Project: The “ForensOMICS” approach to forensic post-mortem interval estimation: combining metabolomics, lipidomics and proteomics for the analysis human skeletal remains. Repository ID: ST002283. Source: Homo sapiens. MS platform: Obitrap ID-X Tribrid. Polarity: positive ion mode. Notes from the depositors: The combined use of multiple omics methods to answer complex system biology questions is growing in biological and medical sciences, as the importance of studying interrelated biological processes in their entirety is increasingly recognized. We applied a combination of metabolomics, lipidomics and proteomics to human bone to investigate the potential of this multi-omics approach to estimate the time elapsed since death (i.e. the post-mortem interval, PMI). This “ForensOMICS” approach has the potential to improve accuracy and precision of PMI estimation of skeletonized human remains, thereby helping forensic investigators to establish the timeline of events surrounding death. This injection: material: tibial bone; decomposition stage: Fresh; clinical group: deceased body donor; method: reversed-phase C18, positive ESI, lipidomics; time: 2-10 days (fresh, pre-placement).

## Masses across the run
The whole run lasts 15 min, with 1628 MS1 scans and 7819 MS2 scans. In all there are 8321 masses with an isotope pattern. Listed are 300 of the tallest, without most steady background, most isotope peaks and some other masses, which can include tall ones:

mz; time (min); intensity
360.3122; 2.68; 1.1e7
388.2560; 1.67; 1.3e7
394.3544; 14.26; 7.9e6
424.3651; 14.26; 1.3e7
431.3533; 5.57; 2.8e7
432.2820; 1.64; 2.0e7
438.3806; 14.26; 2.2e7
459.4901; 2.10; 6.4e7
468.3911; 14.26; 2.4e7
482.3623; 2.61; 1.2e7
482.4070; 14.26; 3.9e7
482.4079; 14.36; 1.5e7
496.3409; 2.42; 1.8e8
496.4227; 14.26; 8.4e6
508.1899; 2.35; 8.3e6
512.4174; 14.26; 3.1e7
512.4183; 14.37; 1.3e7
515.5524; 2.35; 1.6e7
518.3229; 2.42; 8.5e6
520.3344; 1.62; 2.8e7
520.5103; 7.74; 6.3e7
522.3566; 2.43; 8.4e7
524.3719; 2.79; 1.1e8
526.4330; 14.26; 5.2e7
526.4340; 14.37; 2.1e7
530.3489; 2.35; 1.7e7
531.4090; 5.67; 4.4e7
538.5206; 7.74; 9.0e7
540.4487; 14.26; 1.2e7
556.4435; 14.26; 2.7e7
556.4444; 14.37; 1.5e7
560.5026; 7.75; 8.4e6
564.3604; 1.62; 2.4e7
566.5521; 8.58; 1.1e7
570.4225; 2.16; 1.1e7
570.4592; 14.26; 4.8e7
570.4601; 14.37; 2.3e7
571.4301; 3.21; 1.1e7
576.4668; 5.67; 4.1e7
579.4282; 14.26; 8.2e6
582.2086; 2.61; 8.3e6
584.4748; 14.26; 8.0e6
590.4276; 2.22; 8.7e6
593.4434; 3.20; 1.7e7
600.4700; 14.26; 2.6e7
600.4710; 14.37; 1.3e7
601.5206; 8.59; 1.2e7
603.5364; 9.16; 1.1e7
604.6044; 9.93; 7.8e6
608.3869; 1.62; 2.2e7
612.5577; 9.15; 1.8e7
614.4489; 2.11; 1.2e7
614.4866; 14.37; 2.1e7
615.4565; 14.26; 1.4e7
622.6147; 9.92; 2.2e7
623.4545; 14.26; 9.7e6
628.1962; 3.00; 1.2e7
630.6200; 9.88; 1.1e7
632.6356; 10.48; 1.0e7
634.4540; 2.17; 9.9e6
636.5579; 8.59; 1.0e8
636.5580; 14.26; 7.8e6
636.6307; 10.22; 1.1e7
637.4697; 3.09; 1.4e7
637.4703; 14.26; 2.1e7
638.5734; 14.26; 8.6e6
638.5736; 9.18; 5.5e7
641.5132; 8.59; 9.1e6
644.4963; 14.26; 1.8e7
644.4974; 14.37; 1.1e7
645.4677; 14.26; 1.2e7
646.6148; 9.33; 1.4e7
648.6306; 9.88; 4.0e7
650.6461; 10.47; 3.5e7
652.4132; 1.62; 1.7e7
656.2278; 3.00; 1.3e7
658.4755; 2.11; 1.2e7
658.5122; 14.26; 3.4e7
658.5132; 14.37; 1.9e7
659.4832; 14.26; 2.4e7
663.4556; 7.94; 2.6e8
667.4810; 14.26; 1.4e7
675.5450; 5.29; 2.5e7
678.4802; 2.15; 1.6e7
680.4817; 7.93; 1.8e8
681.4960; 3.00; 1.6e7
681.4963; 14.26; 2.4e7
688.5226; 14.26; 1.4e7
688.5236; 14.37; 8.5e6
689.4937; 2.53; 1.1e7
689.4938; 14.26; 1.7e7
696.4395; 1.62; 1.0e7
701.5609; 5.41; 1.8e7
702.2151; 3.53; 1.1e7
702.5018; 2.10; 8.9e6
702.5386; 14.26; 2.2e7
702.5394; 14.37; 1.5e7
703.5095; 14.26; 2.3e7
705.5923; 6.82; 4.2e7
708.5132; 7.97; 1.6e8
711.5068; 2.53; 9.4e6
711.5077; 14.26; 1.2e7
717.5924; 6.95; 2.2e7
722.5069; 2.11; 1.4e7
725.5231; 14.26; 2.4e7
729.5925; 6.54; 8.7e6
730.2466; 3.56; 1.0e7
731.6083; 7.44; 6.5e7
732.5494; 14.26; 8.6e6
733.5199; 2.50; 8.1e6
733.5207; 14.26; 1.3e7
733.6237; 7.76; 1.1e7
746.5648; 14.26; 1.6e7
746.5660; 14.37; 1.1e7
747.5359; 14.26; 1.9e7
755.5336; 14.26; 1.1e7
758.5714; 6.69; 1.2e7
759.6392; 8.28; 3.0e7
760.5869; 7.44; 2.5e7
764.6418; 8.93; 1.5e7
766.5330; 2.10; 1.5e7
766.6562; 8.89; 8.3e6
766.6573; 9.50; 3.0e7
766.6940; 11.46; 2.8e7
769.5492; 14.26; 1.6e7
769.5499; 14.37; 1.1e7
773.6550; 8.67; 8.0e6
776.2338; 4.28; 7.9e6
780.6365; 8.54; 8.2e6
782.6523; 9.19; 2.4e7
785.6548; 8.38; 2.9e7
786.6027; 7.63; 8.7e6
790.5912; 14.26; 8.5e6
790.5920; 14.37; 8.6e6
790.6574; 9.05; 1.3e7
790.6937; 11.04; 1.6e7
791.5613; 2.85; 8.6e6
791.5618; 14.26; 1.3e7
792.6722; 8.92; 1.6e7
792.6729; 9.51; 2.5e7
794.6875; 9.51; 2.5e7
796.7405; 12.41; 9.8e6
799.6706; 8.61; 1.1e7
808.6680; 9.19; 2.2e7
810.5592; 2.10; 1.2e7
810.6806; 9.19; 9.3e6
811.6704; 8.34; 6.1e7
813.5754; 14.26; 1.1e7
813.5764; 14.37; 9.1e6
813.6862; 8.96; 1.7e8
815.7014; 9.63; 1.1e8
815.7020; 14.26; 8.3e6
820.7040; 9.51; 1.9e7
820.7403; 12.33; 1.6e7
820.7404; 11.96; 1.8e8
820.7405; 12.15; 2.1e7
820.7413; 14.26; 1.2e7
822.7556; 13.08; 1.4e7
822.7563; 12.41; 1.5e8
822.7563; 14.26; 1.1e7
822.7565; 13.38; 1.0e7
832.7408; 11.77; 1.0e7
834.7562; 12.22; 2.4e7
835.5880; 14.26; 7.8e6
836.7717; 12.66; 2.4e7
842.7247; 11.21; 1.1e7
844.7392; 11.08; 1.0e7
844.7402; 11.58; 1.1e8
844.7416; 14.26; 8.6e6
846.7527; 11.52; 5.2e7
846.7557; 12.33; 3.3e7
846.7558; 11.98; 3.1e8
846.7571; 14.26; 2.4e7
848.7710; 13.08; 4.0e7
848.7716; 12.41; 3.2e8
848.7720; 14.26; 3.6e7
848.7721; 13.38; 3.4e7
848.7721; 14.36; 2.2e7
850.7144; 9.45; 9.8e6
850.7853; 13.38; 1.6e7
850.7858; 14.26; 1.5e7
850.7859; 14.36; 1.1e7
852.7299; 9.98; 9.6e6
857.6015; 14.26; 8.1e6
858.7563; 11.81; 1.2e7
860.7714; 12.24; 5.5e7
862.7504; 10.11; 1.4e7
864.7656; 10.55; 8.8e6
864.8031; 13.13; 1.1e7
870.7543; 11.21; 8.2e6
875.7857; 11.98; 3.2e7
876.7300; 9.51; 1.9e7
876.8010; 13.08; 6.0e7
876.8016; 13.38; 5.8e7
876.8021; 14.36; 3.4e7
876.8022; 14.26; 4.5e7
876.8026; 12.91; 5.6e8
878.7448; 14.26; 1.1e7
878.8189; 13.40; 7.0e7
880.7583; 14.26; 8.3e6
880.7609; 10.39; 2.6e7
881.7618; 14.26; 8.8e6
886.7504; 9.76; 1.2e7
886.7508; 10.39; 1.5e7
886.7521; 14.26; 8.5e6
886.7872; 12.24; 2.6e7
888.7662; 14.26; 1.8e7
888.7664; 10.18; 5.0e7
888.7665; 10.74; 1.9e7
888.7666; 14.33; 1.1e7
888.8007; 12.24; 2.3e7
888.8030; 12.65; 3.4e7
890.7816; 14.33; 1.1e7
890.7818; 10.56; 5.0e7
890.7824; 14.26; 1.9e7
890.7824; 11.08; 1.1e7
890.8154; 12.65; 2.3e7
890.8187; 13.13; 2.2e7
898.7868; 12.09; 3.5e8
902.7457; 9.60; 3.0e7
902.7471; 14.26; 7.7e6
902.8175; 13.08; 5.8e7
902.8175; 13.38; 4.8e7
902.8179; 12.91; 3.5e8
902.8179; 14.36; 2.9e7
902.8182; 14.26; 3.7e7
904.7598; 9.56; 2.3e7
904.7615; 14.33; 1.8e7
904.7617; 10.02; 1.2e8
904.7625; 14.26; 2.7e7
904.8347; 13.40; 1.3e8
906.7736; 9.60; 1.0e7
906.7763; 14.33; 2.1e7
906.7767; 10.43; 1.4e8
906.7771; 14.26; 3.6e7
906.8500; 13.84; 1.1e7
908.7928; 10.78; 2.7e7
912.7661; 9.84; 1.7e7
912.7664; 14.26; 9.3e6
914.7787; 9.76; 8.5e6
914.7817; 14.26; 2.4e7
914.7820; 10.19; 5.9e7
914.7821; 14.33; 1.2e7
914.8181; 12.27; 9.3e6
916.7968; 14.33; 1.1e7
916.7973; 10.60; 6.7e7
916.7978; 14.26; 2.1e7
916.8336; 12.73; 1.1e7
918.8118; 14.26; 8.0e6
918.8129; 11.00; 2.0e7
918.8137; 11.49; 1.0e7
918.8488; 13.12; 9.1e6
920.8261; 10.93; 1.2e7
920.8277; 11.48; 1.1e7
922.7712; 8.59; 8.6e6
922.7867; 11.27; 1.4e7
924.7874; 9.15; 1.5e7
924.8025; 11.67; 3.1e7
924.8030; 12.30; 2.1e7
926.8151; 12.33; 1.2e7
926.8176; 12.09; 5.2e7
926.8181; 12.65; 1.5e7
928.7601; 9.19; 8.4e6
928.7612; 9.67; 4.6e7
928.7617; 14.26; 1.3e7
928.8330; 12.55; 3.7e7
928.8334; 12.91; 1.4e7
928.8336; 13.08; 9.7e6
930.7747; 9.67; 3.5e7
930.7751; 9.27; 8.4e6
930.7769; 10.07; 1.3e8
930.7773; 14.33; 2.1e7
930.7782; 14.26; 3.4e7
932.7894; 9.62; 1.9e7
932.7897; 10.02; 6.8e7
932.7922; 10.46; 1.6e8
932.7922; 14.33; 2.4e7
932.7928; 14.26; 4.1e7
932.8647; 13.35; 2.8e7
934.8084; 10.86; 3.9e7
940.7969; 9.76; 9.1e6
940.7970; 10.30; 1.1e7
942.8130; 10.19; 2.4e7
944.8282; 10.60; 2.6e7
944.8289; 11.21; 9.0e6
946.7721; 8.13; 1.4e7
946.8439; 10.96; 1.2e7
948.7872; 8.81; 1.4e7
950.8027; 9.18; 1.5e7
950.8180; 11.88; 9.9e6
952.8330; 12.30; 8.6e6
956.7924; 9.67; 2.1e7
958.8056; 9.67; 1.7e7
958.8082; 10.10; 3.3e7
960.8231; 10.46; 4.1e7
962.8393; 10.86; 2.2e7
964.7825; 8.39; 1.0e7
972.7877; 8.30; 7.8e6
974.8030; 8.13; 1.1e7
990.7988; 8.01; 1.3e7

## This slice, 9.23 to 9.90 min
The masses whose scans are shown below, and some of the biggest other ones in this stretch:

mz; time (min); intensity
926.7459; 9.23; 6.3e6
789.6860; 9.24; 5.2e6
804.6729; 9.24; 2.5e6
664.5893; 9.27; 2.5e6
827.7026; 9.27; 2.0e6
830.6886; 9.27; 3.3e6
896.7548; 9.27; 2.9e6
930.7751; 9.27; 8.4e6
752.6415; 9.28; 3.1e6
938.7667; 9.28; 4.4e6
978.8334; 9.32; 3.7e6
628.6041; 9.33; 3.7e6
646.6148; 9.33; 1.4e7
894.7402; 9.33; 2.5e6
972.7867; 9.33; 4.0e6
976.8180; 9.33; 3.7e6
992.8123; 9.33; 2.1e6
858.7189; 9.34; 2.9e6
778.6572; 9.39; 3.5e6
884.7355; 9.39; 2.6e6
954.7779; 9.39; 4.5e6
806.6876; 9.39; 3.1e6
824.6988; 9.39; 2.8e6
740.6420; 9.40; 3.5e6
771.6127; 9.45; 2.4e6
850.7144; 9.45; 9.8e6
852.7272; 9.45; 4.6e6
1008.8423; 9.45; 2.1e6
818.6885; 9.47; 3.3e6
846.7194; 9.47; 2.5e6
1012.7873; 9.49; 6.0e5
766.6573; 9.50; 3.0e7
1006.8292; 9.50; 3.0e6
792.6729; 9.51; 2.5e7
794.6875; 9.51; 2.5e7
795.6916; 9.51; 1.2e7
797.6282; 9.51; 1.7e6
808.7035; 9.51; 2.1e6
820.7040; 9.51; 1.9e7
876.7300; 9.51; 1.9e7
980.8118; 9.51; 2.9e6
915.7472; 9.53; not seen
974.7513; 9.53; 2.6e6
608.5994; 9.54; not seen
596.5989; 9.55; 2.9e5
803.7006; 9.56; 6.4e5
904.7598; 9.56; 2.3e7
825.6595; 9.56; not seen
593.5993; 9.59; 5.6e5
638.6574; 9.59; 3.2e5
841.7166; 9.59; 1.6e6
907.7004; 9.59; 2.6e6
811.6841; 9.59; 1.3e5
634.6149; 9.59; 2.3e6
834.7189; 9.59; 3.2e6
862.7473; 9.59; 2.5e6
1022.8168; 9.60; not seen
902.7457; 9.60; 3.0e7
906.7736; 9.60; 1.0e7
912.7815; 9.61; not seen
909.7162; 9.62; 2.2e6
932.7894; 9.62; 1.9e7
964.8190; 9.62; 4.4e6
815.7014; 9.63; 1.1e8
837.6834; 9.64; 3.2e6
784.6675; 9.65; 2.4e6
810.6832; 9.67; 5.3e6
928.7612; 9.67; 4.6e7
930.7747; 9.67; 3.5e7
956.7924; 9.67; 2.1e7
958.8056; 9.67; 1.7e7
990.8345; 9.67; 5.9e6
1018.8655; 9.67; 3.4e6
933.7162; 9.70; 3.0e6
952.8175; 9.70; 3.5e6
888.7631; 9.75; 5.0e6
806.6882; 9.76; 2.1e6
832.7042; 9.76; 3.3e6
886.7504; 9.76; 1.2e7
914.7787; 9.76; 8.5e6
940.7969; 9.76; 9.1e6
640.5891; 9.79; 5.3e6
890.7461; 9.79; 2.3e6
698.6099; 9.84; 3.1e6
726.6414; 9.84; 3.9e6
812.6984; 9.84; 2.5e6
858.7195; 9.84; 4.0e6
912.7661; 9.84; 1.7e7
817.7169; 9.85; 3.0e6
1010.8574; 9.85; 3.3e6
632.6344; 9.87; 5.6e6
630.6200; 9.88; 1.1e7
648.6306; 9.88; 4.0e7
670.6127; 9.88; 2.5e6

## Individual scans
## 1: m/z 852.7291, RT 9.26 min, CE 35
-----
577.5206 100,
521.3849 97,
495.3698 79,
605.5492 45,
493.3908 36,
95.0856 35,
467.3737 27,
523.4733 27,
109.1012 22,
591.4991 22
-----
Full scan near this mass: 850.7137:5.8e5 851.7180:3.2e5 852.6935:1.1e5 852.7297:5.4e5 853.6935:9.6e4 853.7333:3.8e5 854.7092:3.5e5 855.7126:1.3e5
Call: Ion formula probably C51H98NO8+.
Peaks:
- 95.0856 = C7H11+
- 109.1012 = C8H13+
- 467.3737 = C28H51O5+
- 493.3908 = C30H53O5+
- 495.3698 = C29H51O6+
- 523.4733 = C33H63O4+
- 577.5206 = C37H69O4+
- 591.4991 = C37H67O5+
- 605.5492 = C39H73O4+

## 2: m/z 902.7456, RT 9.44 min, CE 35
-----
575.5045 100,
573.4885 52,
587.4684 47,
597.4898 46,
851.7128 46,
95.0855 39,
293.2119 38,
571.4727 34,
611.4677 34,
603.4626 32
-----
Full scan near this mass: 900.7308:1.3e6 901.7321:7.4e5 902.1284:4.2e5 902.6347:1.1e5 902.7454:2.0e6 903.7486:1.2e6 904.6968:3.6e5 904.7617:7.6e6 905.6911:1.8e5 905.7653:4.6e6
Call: Ion C55H100NO8+, likely [M+NH4]+ of C55H96O8; structure open. Estimated probability 0.93. Likely class: Glycerolipids.
Peaks:
- 95.0855 = C7H11+
- 293.2119 = C18H29O3+
- 571.4727 = C37H63O4+
- 573.4885 = C37H65O4+
- 575.5045 = C37H67O4+
- 587.4684 = C37H63O5+
- 597.4898 = C39H65O4+
- 603.4626 = C37H63O6+

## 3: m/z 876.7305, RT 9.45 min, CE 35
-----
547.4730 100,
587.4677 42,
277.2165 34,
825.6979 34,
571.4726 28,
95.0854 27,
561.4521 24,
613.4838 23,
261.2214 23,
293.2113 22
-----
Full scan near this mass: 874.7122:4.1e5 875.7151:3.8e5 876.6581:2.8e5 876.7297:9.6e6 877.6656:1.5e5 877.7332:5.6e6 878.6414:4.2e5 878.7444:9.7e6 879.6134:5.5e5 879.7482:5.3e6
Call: Ion formula probably C53H98NO8+.
Peaks:
- 95.0854 = C7H11+
- 261.2214 = C18H29O+
- 277.2165 = C18H29O2+
- 293.2113 = C18H29O3+
- 547.4730 = C35H63O4+
- 561.4521 = C35H61O5+
- 571.4726 = C37H63O4+
- 587.4677 = C37H63O5+

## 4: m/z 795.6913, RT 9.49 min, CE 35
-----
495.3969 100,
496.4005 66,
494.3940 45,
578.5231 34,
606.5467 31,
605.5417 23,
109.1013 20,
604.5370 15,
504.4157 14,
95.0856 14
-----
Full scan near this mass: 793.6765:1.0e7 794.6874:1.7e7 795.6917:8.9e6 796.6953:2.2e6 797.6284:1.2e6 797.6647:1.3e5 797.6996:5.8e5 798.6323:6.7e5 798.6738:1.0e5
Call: Ion formula probably C48H92NO7+. What was isolated is the M+1 isotope of that ion.

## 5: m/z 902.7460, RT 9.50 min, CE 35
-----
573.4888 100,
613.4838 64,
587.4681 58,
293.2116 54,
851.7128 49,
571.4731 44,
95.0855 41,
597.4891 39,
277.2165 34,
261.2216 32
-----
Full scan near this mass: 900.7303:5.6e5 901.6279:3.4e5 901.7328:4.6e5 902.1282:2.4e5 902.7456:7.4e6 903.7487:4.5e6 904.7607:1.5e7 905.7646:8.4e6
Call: Ion C55H100NO8+, likely [M+NH4]+ of C55H96O8; structure open. Estimated probability 0.93. Likely class: Glycerolipids.
Peaks:
- 95.0855 = C7H11+
- 261.2216 = C18H29O+
- 277.2165 = C18H29O2+
- 293.2116 = C18H29O3+
- 571.4731 = C37H63O4+
- 573.4888 = C37H65O4+
- 587.4681 = C37H63O5+
- 597.4891 = C39H65O4+
- 613.4838 = C39H65O5+

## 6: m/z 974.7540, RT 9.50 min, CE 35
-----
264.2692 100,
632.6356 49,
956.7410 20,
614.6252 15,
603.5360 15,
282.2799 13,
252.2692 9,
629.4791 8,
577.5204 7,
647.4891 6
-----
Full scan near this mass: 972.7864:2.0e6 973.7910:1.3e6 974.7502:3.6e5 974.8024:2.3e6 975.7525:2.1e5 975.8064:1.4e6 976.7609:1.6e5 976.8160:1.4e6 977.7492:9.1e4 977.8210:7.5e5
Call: Ion C54H104NO13+, likely [M+H]+ of C54H103NO13; structure open. Estimated probability 0.98. Likely class: Sphingolipids.
Peaks:
- 252.2692 = C17H34N+
- 264.2692 = C18H34N+
- 282.2799 = C18H36NO+
- 577.5204 = C37H69O4+
- 603.5360 = C39H71O4+
- 614.6252 = C42H80NO+
- 632.6356 = C42H82NO2+
- 956.7410 = C54H102NO12+ (H2O lost)

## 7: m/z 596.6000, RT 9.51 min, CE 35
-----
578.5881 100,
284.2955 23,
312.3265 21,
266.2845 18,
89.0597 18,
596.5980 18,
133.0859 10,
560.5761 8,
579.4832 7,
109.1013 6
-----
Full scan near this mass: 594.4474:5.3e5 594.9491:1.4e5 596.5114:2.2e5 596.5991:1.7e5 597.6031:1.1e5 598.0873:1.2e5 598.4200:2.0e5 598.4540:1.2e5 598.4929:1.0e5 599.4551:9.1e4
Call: Level 3: C38H77NO3 | [M+H]+ | Cer 38:0;O2 or isomer. Compound class: ceramide.
Peaks:
- 109.1013 = C8H13+
- 266.2845 = C18H36N+
- 284.2955 = C18H38NO+
- 312.3265 = C20H42NO+
- 560.5761 = C38H74NO+ (2 H2O lost)
- 578.5881 = C38H76NO2+ (H2O lost)
- 596.5980 = C38H78NO3+ (precursor)

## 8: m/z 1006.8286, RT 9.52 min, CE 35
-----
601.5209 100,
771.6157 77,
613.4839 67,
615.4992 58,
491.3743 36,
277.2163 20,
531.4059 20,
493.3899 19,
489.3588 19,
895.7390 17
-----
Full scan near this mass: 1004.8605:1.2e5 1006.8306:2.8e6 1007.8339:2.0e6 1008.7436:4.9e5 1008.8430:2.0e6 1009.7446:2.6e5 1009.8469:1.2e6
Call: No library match. Formula: undetermined.

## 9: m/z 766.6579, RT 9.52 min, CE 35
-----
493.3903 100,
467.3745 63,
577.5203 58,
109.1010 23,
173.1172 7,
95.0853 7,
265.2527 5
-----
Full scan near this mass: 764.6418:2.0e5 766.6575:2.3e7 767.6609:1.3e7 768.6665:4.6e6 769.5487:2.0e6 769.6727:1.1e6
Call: Ion formula probably C46H88NO7+.
Peaks:
- 95.0853 = C7H11+
- 109.1010 = C8H13+
- 173.1172 = C9H17O3+
- 265.2527 = C18H33O+
- 467.3745 = C28H51O5+
- 493.3903 = C30H53O5+
- 577.5203 = C37H69O4+

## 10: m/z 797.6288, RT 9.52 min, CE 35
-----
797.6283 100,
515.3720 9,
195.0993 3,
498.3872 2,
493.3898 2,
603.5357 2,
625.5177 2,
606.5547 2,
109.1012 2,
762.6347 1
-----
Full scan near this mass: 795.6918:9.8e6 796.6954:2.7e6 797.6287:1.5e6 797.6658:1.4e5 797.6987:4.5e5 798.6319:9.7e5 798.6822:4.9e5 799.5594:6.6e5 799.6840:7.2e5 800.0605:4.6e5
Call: Ion formula probably C48H86NaO7+.
Peaks:
- 109.1012 = C8H13+
- 195.0993 = C9H16NaO3+
- 493.3898 = C30H53O5+
- 603.5357 = C39H71O4+
- 797.6283 = C48H86NaO7+ (precursor)

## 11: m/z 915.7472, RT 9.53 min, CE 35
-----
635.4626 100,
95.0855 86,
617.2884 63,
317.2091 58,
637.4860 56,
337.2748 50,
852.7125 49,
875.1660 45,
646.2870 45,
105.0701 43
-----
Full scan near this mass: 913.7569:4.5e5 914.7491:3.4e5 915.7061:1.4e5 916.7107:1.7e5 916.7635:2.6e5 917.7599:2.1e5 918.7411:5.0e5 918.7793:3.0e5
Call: Ion formula probably C60H99O6+.

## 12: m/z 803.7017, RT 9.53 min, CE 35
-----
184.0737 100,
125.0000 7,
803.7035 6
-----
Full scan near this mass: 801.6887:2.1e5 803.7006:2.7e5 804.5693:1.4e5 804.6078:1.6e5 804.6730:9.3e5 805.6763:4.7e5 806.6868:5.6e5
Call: [M+H]+ of SM 41:0;O2, C46H95N2O6P (rule-based lipid annotation).
Peaks:
- 125.0000 = C2H6O4P+
- 184.0737 = C5H15NO4P+
- 803.7035 = C46H96N2O6P+ (precursor)

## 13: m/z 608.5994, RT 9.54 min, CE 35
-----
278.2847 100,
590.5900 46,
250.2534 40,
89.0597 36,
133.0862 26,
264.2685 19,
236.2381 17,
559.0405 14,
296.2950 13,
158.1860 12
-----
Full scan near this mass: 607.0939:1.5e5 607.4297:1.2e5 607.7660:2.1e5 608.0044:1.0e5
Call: Ion C39H78NO3+, likely [M+H]+ of C39H77NO3; structure open. Estimated probability 0.98. Likely class: Sphingolipids.
Peaks:
- 236.2381 = C16H30N+
- 250.2534 = C17H32N+
- 264.2685 = C18H34N+
- 278.2847 = C19H36N+
- 296.2950 = C19H38NO+

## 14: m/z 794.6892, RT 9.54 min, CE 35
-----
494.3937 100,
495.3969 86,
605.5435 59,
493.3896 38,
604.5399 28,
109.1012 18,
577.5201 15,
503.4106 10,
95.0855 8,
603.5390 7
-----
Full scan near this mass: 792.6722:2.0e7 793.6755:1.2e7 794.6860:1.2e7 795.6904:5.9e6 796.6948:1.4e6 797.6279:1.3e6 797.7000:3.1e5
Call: Ion formula probably C48H92NO7+.

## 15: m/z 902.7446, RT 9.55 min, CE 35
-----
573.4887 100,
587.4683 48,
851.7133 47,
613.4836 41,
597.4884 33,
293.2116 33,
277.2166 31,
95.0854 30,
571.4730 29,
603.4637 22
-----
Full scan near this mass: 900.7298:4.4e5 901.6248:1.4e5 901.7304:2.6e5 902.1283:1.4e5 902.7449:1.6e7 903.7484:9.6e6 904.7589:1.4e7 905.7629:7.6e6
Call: Ion C55H100NO8+, likely [M+NH4]+ of C55H96O8; structure open. Estimated probability 0.94. Likely class: Glycerolipids.
Peaks:
- 95.0854 = C7H11+
- 277.2166 = C18H29O2+
- 293.2116 = C18H29O3+
- 571.4730 = C37H63O4+
- 573.4887 = C37H65O4+
- 587.4683 = C37H63O5+
- 597.4884 = C39H65O4+
- 603.4637 = C37H63O6+
- 613.4836 = C39H65O5+

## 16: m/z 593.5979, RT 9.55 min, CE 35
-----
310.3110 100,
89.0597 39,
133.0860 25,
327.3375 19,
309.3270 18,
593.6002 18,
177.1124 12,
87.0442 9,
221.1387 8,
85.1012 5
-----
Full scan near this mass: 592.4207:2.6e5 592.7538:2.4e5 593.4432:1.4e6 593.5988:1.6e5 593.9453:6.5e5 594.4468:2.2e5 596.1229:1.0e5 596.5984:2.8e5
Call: Tentatively CCCCCCCCCCCCCCCCCC(=O)NCCNC(=O)CCCCCCCCCCCCCCCCC or a related isomer (C38H76N2O2, [M+H]+). Estimated probability 0.64. Likely class: Fatty Acyls. The spectrum may be mixed.
Peaks:
- 85.1012 = C6H13+
- 87.0442 = C4H7O2+
- 309.3270 = C20H41N2+
- 310.3110 = C20H40NO+
- 327.3375 = C20H43N2O+
- 593.6002 = C38H77N2O2+ (precursor)

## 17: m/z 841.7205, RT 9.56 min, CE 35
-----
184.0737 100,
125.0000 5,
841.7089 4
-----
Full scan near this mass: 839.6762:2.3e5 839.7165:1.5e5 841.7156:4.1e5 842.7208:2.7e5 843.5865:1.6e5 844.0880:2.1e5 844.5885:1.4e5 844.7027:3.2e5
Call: [M+H]+ of SM 44:2;O2, C49H97N2O6P. Estimated probability 1.00.
Peaks:
- 125.0000 = C2H6O4P+
- 184.0737 = C5H15NO4P+
- 841.7089 = C49H98N2O6P+ (precursor)

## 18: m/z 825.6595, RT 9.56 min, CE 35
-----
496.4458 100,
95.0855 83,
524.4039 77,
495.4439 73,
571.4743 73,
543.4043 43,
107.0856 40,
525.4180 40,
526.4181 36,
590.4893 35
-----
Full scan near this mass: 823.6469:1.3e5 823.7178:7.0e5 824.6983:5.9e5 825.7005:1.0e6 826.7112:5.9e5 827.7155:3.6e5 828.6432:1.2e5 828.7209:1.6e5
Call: Ion formula probably C50H90NaO7+. Another ion of the same compound would help confirm this. Estimated probability 0.76.
Peaks:
- 95.0855 = C7H11+
- 107.0856 = C8H11+
- 571.4743 = C37H63O4+

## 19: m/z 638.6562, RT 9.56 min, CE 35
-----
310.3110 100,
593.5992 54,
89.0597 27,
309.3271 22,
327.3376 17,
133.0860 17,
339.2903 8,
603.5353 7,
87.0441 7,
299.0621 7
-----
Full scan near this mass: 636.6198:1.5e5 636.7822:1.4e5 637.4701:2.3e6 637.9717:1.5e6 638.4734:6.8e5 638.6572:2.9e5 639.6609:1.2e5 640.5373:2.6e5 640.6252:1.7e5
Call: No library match. Formula: undetermined. Precursor loses C2H7N to 593.5992. Small ions: 89.0597 C4H9O2+, 87.0441 C4H7O2+. The spectrum may be mixed.

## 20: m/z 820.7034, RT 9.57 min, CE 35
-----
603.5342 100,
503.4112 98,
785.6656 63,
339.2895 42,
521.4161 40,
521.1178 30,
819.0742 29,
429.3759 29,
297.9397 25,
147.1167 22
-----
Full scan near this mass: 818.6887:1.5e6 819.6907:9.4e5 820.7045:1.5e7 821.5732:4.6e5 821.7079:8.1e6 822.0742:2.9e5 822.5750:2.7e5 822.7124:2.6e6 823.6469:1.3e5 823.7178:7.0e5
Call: Ion formula probably C50H94NO7+.
Peaks:
- 147.1167 = C11H15+
- 339.2895 = C21H39O3+
- 503.4112 = C32H55O4+
- 603.5342 = C39H71O4+
- 785.6656 = C50H89O6+ (H2O + NH3 lost)

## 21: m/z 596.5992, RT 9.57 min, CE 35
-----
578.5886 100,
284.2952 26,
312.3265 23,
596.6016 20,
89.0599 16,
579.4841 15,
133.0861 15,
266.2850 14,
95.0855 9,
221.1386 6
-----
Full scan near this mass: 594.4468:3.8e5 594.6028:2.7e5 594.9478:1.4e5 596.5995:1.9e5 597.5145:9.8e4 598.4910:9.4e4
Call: Ion C38H78NO3+, likely [M+H]+ of C38H77NO3; structure open. Estimated probability 0.99. Likely class: Sphingolipids.
Peaks:
- 95.0855 = C7H11+
- 266.2850 = C18H36N+
- 284.2952 = C18H38NO+
- 312.3265 = C20H42NO+
- 578.5886 = C38H76NO2+ (H2O lost)
- 596.6016 = C38H78NO3+ (precursor)

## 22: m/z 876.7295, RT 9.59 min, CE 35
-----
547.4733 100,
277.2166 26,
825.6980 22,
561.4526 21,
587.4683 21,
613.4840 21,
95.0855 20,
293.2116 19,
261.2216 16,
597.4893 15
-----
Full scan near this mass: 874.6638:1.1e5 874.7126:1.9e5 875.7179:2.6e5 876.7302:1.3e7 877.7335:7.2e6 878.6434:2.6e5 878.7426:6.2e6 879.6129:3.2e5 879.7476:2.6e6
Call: Ion formula probably C53H98NO8+.
Peaks:
- 95.0855 = C7H11+
- 261.2216 = C18H29O+
- 277.2166 = C18H29O2+
- 293.2116 = C18H29O3+
- 547.4733 = C35H63O4+
- 561.4526 = C35H61O5+
- 587.4683 = C37H63O5+

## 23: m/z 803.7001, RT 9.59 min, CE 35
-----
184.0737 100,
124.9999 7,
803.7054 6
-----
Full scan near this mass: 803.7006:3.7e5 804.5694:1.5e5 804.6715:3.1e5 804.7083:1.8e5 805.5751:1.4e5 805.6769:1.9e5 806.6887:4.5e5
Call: Ion C46H96N2O6P+, likely [M+H]+ of C46H95N2O6P; structure open. Estimated probability 1.00. Likely class: Sphingolipids.
Peaks:
- 124.9999 = C2H6O4P+
- 184.0737 = C5H15NO4P+
- 803.7054 = C46H96N2O6P+ (precursor)

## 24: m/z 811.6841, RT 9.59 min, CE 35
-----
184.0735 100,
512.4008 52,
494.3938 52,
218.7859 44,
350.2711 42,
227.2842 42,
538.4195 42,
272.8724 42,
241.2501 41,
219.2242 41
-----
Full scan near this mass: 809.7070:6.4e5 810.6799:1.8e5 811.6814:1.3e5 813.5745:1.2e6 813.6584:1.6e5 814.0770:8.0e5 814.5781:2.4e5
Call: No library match. Formula: undetermined.

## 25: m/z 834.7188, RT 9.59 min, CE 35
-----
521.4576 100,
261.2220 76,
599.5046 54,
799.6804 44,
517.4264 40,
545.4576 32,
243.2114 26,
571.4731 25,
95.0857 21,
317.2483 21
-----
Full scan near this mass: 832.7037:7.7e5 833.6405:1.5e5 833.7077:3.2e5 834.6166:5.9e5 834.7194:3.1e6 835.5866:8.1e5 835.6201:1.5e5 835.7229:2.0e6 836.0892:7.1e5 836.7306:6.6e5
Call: Ion formula probably C51H96NO7+.
Peaks:
- 95.0857 = C7H11+
- 243.2114 = C18H27+
- 261.2220 = C18H29O+
- 317.2483 = C21H33O2+
- 517.4264 = C33H57O4+
- 521.4576 = C33H61O4+
- 545.4576 = C35H61O4+
- 799.6804 = C51H91O6+ (H2O + NH3 lost)

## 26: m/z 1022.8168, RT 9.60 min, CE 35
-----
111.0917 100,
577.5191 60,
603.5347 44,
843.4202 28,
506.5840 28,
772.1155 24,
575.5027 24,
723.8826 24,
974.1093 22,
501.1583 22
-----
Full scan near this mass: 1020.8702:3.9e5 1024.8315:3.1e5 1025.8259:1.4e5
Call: Ion formula probably C67H108NO6+. A better scan would help confirm this. Much of the strong signal is not assigned to this ion.

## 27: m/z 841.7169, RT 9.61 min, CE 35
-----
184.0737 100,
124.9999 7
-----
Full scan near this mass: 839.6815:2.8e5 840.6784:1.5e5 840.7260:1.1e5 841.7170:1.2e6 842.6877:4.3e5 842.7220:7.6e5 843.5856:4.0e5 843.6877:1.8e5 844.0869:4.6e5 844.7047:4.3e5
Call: Likely the lipid SM 44:2;O2 (C49H97N2O6P, [M+H]+). Estimated probability 0.89.
Peaks:
- 124.9999 = C2H6O4P+
- 184.0737 = C5H15NO4P+

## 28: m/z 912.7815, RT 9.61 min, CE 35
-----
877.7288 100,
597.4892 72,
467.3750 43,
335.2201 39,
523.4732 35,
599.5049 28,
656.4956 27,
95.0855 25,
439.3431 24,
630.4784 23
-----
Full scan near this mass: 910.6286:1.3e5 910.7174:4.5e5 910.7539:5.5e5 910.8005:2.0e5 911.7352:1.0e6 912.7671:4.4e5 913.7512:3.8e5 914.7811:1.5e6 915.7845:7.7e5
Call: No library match. Formula: undetermined. Small ions: 95.0855 C7H11+.

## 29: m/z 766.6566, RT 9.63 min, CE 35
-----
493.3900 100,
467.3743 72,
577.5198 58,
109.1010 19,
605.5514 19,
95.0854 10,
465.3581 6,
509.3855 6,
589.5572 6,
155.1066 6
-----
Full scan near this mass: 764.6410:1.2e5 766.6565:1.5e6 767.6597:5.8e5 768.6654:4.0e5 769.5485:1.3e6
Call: Ion formula probably C46H88NO7+.
Peaks:
- 95.0854 = C7H11+
- 109.1010 = C8H13+
- 155.1066 = C9H15O2+
- 465.3581 = C28H49O5+
- 467.3743 = C28H51O5+
- 493.3900 = C30H53O5+
- 509.3855 = C30H53O6+
- 577.5198 = C37H69O4+
- 589.5572 = C39H73O3+
- 605.5514 = C39H73O4+

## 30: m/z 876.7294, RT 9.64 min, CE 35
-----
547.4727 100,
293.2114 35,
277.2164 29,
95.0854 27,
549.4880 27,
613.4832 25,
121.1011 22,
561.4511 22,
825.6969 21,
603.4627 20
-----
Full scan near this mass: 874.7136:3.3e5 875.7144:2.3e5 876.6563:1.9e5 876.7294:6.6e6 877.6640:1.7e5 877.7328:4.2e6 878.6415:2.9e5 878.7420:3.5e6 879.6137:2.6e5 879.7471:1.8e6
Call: Ion formula probably C53H98NO8+.
Peaks:
- 95.0854 = C7H11+
- 121.1011 = C9H13+
- 277.2164 = C18H29O2+
- 293.2114 = C18H29O3+
- 547.4727 = C35H63O4+
- 549.4880 = C35H65O4+
- 561.4511 = C35H61O5+
- 603.4627 = C37H63O6+

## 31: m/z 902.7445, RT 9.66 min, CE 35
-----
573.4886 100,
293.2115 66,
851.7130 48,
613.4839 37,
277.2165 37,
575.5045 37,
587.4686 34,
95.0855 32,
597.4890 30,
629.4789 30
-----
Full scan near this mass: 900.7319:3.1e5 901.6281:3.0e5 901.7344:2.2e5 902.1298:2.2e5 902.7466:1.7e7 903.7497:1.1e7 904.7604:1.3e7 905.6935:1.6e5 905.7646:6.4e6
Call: Ion C55H100NO8+, likely [M+NH4]+ of C55H96O8; structure open. Estimated probability 0.95. Likely class: Glycerolipids.
Peaks:
- 95.0855 = C7H11+
- 277.2165 = C18H29O2+
- 293.2115 = C18H29O3+
- 573.4886 = C37H65O4+
- 575.5045 = C37H67O4+
- 587.4686 = C37H63O5+
- 597.4890 = C39H65O4+
- 613.4839 = C39H65O5+
- 629.4789 = C39H65O6+

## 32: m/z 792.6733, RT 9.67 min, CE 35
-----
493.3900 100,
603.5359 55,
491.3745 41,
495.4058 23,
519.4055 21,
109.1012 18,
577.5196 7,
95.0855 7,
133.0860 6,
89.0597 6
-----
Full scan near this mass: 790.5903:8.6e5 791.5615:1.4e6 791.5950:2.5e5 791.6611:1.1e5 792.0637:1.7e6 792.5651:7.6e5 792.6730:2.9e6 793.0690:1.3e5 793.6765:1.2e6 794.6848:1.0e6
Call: Ion formula probably C48H90NO7+.
Peaks:
- 95.0855 = C7H11+
- 109.1012 = C8H13+
- 491.3745 = C30H51O5+
- 493.3900 = C30H53O5+
- 495.4058 = C30H55O5+
- 519.4055 = C32H55O5+
- 577.5196 = C37H69O4+
- 603.5359 = C39H71O4+

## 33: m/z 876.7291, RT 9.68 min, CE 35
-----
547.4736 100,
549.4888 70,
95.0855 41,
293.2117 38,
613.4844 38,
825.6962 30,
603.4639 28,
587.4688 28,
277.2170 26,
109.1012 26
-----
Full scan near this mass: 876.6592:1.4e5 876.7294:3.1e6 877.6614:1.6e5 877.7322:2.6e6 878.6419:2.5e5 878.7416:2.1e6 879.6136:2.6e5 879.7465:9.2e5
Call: Ion formula probably C53H98NO8+.
Peaks:
- 95.0855 = C7H11+
- 109.1012 = C8H13+
- 277.2170 = C18H29O2+
- 293.2117 = C18H29O3+
- 547.4736 = C35H63O4+
- 549.4888 = C35H65O4+
- 587.4688 = C37H63O5+
- 603.4639 = C37H63O6+

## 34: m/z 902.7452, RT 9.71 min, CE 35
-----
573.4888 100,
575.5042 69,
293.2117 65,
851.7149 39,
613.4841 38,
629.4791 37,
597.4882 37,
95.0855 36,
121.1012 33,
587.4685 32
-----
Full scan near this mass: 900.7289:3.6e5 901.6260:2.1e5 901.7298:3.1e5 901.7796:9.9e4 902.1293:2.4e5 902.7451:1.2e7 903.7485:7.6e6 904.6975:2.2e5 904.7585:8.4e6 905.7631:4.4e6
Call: Ion C55H100NO8+, likely [M+NH4]+ of C55H96O8; structure open. Estimated probability 0.94. Likely class: Glycerolipids.
Peaks:
- 95.0855 = C7H11+
- 121.1012 = C9H13+
- 293.2117 = C18H29O3+
- 573.4888 = C37H65O4+
- 575.5042 = C37H67O4+
- 587.4685 = C37H63O5+
- 597.4882 = C39H65O4+
- 613.4841 = C39H65O5+
- 629.4791 = C39H65O6+

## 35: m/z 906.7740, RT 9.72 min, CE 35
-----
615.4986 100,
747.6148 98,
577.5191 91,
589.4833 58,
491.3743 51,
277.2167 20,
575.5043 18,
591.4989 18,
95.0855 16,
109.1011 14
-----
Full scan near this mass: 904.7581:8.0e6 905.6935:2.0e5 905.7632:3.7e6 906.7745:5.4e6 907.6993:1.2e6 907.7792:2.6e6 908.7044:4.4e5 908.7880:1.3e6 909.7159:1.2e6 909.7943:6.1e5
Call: Ion formula probably C55H104NO8+. Estimated probability 0.89. Likely class: Glycerolipids.
Peaks:
- 95.0855 = C7H11+
- 109.1011 = C8H13+
- 277.2167 = C18H29O2+
- 491.3743 = C30H51O5+
- 575.5043 = C37H67O4+
- 577.5191 = C37H69O4+
- 589.4833 = C37H65O5+
- 591.4989 = C37H67O5+
- 747.6148 = C46H83O7+

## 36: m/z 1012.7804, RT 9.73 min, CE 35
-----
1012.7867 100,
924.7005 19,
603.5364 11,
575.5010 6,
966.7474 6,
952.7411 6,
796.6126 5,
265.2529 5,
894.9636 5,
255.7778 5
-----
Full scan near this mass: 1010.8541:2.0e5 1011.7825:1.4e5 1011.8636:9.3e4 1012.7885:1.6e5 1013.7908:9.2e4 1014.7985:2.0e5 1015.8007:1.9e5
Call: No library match. Formula: undetermined.

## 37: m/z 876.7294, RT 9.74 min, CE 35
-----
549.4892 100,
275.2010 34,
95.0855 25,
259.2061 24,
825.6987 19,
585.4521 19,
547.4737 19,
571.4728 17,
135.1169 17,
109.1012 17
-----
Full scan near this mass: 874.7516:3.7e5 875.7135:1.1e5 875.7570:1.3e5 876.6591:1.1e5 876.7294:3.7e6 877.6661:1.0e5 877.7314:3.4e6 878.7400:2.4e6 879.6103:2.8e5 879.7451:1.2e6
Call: Ion formula probably C53H98NO8+.
Peaks:
- 95.0855 = C7H11+
- 109.1012 = C8H13+
- 135.1169 = C10H15+
- 259.2061 = C18H27O+
- 275.2010 = C18H27O2+
- 547.4737 = C35H63O4+
- 549.4892 = C35H65O4+
- 571.4728 = C37H63O4+

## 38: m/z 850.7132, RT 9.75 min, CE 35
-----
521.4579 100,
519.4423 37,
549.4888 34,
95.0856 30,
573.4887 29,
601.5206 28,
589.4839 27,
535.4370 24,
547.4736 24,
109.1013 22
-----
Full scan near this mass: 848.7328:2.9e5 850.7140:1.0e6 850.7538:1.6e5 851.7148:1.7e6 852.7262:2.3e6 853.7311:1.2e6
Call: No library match. Formula: undetermined. Small ions: 109.1013 C8H13+, 95.0856 C7H11+.

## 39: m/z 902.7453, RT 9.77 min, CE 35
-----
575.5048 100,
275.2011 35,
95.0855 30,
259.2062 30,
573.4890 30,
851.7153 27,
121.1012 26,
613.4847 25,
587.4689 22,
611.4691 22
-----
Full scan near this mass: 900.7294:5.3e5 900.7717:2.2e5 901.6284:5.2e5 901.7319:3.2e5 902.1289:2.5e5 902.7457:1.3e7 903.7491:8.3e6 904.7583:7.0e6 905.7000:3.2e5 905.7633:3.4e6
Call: Ion formula probably C55H100NO8+.
Peaks:
- 95.0855 = C7H11+
- 121.1012 = C9H13+
- 259.2062 = C18H27O+
- 275.2011 = C18H27O2+
- 573.4890 = C37H65O4+
- 575.5048 = C37H67O4+
- 587.4689 = C37H63O5+
- 613.4847 = C39H65O5+

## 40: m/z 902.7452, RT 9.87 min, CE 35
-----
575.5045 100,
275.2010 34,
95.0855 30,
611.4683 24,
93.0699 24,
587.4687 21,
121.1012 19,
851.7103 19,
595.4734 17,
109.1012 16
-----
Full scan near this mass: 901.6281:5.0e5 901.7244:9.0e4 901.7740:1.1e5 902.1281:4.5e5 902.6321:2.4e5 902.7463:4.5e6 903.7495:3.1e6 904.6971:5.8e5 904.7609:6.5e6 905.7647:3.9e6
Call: Ion formula probably C55H100NO8+.
Peaks:
- 93.0699 = C7H9+
- 95.0855 = C7H11+
- 109.1012 = C8H13+
- 121.1012 = C9H13+
- 275.2010 = C18H27O2+
- 575.5045 = C37H67O4+
- 587.4687 = C37H63O5+

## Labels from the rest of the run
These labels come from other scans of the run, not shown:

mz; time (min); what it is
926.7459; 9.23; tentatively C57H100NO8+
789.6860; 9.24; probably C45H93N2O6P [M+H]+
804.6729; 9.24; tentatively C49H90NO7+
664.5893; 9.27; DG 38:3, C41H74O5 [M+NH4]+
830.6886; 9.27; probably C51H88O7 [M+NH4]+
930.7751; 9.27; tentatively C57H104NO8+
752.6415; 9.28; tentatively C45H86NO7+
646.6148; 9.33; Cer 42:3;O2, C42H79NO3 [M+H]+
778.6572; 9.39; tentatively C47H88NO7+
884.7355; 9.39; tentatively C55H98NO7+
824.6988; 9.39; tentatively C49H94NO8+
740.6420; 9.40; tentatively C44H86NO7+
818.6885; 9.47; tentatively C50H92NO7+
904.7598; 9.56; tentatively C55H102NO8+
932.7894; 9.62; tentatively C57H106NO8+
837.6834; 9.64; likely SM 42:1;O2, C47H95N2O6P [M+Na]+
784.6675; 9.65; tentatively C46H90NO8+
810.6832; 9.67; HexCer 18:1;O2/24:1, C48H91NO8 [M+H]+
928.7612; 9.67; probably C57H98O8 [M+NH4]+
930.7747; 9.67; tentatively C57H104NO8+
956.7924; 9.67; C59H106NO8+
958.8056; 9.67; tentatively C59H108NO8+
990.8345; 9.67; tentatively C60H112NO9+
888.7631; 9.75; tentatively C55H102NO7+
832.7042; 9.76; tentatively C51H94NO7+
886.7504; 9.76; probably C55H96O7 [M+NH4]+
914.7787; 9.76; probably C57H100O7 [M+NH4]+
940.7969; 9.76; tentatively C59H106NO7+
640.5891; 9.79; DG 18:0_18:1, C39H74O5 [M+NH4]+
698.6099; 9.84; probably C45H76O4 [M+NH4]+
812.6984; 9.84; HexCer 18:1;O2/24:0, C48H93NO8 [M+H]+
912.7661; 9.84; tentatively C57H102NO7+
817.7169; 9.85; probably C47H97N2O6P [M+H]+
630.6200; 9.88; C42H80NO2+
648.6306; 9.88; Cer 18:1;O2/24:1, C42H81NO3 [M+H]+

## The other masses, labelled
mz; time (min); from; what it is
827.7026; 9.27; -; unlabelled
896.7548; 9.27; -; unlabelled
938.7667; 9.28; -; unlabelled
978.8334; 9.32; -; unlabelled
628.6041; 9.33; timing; probably [M+H-H2O]+ of the molecule that gives 646.6148 (Cer 42:3;O2)
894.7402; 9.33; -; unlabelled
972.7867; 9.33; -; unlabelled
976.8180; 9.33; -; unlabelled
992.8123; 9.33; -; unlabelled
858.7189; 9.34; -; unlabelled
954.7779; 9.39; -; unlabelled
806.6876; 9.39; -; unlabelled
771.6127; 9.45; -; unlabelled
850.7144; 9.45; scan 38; unlabelled
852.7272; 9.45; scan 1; tentatively C51H98NO8+
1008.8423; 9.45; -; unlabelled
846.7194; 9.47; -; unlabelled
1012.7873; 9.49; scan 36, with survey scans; probably an isotope peak of 1011.7845
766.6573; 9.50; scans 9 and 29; tentatively C46H88NO7+
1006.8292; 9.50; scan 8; unlabelled
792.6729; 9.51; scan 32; tentatively C48H90NO7+
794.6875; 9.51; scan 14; tentatively C48H92NO7+
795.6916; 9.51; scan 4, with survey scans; probably an isotope peak of 794.6875
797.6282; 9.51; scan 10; tentatively C48H86NaO7+
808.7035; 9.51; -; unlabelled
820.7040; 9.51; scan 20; tentatively C50H94NO7+
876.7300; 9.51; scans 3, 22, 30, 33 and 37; tentatively C53H98NO8+
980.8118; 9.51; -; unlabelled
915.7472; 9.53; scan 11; tentatively C60H99O6+ (not in the survey scan, so doubtful)
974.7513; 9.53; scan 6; probably C54H103NO13 [M+H]+
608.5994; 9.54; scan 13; probably C39H77NO3 [M+H]+ (not in the survey scan, so doubtful)
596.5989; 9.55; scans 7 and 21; tentatively Cer 38:0;O2 or an isomer, C38H77NO3 [M+H]+
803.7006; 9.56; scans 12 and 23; SM 41:0;O2, C46H95N2O6P [M+H]+
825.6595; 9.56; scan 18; tentatively C50H90NaO7+ (not in the survey scan, so doubtful)
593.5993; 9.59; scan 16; tentatively CCCCCCCCCCCCCCCCCC(=O)NCCNC(=O)CCCCCCCCCCCCCCCCC or an isomer, C38H76N2O2 [M+H]+ (the spectrum may be mixed), usually a lab contaminant
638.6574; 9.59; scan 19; unlabelled
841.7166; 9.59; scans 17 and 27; SM 44:2;O2, C49H97N2O6P [M+H]+
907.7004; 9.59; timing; probably [M+Na]+ of the molecule that gives 902.7457 (C55H96O8)
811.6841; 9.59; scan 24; unlabelled
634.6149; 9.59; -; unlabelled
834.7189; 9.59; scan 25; tentatively C51H96NO7+
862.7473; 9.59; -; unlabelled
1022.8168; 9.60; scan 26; tentatively C67H108NO6+ (the spectrum may be mixed) (not in the survey scan, so doubtful)
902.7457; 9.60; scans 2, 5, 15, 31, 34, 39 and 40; probably C55H96O8 [M+NH4]+
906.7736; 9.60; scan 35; tentatively C55H104NO8+
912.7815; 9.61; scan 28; unlabelled
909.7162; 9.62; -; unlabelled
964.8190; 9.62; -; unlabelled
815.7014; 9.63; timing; probably [M+H]+ of the molecule that gives 837.6834 (likely SM 42:1;O2)
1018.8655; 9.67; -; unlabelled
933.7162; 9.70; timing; probably [M+Na]+ of the molecule that gives 928.7612 (C57H98O8)
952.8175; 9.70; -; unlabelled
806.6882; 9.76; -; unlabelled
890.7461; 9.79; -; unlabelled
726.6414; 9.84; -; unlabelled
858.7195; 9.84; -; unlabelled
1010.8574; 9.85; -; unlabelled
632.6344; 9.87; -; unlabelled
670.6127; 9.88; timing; probably [M+Na]+ of the molecule that gives 648.6306 (Cer 18:1;O2/24:1)

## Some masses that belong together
- At 9.33 min, 2 masses probably come from one molecule, Cer 42:3;O2 (C42H79NO3): 646.6148 [M+H]+ and 628.6041 [M+H-H2O]+.
- At 9.60 min, 2 masses probably come from one molecule, C55H96O8: 902.7457 [M+NH4]+ and 907.7004 [M+Na]+.
- At 9.64 min, 2 masses probably come from one molecule, likely SM 42:1;O2 (C47H95N2O6P): 837.6834 [M+Na]+ and 815.7014 [M+H]+.
- At 9.67 min, 2 masses probably come from one molecule, C57H98O8: 928.7612 [M+NH4]+ and 933.7162 [M+Na]+.
- At 9.88 min, 2 masses probably come from one molecule, Cer 18:1;O2/24:1 (C42H81NO3): 648.6306 [M+H]+ and 670.6127 [M+Na]+.